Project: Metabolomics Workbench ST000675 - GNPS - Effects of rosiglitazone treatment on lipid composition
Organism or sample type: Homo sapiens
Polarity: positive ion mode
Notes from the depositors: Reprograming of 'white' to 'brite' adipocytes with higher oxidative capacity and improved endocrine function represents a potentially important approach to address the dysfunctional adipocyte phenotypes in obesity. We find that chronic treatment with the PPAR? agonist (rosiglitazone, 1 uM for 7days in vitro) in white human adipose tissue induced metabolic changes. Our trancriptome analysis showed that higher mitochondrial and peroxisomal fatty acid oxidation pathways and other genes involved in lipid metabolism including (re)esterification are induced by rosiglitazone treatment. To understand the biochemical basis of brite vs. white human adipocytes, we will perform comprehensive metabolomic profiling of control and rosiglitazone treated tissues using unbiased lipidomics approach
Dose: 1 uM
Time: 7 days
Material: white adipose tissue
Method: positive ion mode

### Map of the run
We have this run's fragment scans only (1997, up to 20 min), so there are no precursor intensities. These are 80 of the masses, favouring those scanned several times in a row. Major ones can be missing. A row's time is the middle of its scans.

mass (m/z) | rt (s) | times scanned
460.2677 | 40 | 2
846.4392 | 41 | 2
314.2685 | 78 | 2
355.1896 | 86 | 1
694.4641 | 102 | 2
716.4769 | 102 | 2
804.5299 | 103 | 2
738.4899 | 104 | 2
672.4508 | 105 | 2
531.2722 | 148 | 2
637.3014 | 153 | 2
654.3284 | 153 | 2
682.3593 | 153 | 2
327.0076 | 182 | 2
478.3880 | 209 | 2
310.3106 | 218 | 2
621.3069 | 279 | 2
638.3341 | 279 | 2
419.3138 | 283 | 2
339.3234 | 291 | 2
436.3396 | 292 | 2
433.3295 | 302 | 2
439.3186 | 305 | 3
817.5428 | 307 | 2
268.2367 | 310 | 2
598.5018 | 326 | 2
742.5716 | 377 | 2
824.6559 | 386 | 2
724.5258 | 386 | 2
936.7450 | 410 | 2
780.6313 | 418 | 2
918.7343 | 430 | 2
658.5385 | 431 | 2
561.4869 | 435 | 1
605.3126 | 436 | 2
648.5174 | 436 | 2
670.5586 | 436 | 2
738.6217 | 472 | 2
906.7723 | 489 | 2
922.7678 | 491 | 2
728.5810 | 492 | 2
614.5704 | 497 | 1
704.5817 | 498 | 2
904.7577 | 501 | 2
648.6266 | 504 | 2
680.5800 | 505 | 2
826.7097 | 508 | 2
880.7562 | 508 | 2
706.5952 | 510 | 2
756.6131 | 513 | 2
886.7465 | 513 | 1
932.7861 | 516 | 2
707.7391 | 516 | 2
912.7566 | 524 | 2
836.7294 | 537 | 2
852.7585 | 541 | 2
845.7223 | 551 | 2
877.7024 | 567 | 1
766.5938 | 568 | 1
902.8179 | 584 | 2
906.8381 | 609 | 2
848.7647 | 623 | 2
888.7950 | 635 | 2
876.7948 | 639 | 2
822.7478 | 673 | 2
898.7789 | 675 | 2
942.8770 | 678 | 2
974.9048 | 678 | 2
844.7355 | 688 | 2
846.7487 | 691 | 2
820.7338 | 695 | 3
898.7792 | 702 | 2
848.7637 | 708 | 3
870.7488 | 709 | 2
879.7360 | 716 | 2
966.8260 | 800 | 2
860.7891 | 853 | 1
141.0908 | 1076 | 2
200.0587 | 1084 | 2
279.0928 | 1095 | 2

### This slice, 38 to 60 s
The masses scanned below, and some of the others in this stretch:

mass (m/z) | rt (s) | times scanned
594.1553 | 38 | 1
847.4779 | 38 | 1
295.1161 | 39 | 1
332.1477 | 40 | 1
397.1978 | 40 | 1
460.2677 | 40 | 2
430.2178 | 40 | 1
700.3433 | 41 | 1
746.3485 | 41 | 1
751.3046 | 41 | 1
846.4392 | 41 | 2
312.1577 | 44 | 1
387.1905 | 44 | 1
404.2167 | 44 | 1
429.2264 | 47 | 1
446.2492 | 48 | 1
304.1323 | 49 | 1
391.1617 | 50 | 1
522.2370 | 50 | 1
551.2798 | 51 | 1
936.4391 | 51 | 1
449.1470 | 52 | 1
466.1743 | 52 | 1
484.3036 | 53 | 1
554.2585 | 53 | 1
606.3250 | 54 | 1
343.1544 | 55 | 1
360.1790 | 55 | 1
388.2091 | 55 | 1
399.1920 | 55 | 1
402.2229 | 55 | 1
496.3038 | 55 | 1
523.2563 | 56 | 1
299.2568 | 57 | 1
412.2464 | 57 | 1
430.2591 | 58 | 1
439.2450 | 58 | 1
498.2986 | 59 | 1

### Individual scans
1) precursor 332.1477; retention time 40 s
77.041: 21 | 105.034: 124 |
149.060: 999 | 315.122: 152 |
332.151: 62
[M+NH4]+ of C18H18O5, probably Diethylene glycol dibenzoate, O=C(OCCOCCOC(=O)c1ccccc1)c1ccccc1. (p = 0.87). Class: Benzene and substituted derivatives.
Peak assignments:
  105.034 C7H5O+ benzoyl
  149.060 C9H9O2+
  315.122 C18H19O5+
  332.151 C18H22NO5+ precursor
Structure candidates for C18H18O5 [M+NH4]+, most likely first:
  Diethylene glycol dibenzoate, O=C(OCCOCCOC(=O)c1ccccc1)c1ccccc1, p=0.87
  not listed, p=0.13

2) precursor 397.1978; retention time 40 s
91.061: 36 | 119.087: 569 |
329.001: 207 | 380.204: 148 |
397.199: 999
Composition C24H29O5+; not identified further. This scan alone may not settle the call. (p = 0.96).
Peak assignments:
  119.087 C9H11+
  397.199 C24H29O5+ precursor

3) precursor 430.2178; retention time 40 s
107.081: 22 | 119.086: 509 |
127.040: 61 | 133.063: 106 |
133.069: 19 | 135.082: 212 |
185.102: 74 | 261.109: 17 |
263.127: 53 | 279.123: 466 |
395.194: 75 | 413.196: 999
Ion C24H32NO6+, likely [M+NH4]+ of C24H28O6; structure open. This scan alone may not settle the call. (p = 0.88).
Peak assignments:
  119.086 C9H11+
  127.040 C6H7O3+
  263.127 C15H19O4+
  279.123 C15H19O5+
  413.196 C24H29O6+

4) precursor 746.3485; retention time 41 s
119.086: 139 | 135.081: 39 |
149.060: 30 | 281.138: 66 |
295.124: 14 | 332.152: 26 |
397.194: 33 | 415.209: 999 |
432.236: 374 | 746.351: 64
Candidate ion formulas, none certain: C42H52NO11+ 0.14. By mass alone: 119.086 C9H11+.

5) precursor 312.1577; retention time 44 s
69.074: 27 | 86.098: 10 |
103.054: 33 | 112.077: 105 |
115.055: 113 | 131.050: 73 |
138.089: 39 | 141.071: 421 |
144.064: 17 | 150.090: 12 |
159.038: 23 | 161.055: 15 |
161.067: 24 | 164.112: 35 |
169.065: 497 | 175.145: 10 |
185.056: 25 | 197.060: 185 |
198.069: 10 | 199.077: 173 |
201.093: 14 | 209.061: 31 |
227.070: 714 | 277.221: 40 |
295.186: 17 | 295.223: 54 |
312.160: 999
[M+H]+ of C19H21NO3, probably Piperettine, O=C(C=CC=CC=Cc1ccc2c(c1)OCO2)N1CCCCC1. (p = 0.71). Class: Benzodioxoles.
Peak assignments:
  103.054 C8H7+
  112.077 C6H10NO+
  115.055 C9H7+
  131.050 C9H7O+
  141.071 C11H9+
  169.065 C12H9O+
  197.060 C13H9O2+
  199.077 C13H11O2+
  209.061 C14H9O2+
  227.070 C14H11O3+
  312.160 C19H22NO3+ precursor
Structure candidates for C19H21NO3 [M+H]+, most likely first:
  Piperettine, O=C(C=CC=CC=Cc1ccc2c(c1)OCO2)N1CCCCC1, p=0.71
  not listed, p=0.29

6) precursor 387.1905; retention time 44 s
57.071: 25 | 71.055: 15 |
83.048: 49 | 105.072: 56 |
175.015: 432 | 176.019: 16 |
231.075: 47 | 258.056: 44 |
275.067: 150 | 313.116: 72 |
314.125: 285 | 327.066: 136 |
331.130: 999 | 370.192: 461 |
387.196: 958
Candidate ion formulas, none certain: C21H27N2O5+ 0.20. Neutral losses: C4H8 to 331.130.

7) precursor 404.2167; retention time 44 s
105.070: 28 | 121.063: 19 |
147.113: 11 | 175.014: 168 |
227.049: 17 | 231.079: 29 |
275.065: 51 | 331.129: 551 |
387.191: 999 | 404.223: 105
Reads as metal adduct ion. (p = 0.57)

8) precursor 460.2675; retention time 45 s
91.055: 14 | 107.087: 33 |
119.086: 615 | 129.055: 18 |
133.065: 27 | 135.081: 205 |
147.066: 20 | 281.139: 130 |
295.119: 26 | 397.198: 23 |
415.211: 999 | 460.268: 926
Best ion formula, uncertain: C26H38NO6+. (p = 0.59).
Peak assignments:
  119.086 C9H11+
  135.081 C9H11O+
  281.139 C15H21O5+
  415.211 C24H31O6+
  460.268 C26H38NO6+ precursor

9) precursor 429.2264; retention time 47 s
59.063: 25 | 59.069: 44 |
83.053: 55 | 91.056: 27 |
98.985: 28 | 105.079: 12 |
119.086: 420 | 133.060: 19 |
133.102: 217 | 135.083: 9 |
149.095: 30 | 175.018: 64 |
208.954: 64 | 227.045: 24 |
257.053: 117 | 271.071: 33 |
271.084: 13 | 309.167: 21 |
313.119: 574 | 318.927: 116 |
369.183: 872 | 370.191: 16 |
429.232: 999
By mass alone: 133.102 C10H13+, 119.086 C9H11+.

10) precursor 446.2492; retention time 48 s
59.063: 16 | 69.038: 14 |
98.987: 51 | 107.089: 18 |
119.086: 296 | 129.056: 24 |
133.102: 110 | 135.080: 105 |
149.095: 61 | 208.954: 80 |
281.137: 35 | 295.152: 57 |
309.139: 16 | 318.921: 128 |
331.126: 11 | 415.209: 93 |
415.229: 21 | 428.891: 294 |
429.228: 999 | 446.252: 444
Candidate ion formulas, none certain: C18H41NO9P+ 0.17; C25H36NO6+ 0.10. By mass alone: 119.086 C9H11+.

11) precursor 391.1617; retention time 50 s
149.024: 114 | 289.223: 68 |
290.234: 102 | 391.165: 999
Best ion formula, uncertain: C21H24N2NaO4+. This ion alone may not settle the call.

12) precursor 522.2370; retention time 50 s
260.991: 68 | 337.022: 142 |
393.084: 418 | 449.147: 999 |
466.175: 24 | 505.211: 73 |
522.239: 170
Candidate ion formulas, none certain: C23H40NO10S+ 0.12.

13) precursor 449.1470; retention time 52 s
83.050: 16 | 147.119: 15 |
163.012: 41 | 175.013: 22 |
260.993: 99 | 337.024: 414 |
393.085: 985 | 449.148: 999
Candidate ion formulas, none certain: C20H25N4O6S+ 0.25. Neutral losses: C4H8 to 393.085.

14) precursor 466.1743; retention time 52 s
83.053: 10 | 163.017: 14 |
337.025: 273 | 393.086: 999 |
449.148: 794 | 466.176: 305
Candidate ion formulas, none certain: C28H24N3O4+ 0.50. Top candidate: [M+H]+ of C28H23N3O4. If C28H24N3O4+: fragment formulas: 449.148 C28H21N2O4+, 393.086 C24H13N2O4+. Neutral losses: NH3 to 449.148.

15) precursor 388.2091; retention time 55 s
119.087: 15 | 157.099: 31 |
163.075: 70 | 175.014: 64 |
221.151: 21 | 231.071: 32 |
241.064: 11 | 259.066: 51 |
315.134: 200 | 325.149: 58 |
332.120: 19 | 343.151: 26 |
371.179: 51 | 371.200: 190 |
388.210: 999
Neutral losses: C2H7N to 343.151. By mass alone: 119.087 C9H11+.

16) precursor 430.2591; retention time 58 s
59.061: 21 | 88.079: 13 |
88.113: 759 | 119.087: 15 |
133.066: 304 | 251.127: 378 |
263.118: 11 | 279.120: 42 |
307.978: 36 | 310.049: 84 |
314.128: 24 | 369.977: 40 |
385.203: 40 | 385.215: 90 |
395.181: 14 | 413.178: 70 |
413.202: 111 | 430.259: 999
By mass alone: 88.113 C5H14N+.

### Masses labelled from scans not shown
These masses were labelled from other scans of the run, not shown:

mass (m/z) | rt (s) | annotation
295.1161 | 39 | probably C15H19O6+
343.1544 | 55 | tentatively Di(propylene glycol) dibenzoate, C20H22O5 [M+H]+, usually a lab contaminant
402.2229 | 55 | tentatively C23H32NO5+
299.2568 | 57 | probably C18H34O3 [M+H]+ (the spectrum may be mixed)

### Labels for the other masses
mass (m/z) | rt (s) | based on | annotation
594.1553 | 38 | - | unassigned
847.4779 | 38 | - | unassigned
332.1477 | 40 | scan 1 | likely Diethylene glycol dibenzoate, C18H18O5 [M+NH4]+, usually a lab contaminant
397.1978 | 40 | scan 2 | probably C24H29O5+
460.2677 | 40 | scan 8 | tentatively C26H38NO6+
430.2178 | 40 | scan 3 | probably C24H28O6 [M+NH4]+
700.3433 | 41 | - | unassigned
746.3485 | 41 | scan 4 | unassigned
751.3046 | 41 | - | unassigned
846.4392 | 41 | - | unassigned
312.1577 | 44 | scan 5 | likely Piperettine, C19H21NO3 [M+H]+
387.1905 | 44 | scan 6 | unassigned
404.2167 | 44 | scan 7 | probably a metal adduct ion
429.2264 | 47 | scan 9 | unassigned
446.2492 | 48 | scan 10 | unassigned
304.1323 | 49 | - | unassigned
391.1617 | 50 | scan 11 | tentatively C21H24N2NaO4+
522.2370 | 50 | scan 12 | unassigned
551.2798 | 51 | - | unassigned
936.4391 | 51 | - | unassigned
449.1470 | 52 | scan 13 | unassigned
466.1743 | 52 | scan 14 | unassigned
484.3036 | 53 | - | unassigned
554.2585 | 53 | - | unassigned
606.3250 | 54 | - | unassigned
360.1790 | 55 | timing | probably [M+NH4]+ of the molecule that gives 343.1544 (tentatively Di(propylene glycol) dibenzoate), usually a lab contaminant
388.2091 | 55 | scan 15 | unassigned
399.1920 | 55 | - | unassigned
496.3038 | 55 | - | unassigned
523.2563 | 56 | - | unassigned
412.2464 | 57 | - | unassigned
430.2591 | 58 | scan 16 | unassigned
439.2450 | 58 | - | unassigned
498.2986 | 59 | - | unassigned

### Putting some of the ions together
- At 55 s, 2 masses probably come from one molecule, tentatively Di(propylene glycol) dibenzoate (C20H22O5), usually a lab contaminant: 343.1544 [M+H]+ and 360.1790 [M+NH4]+.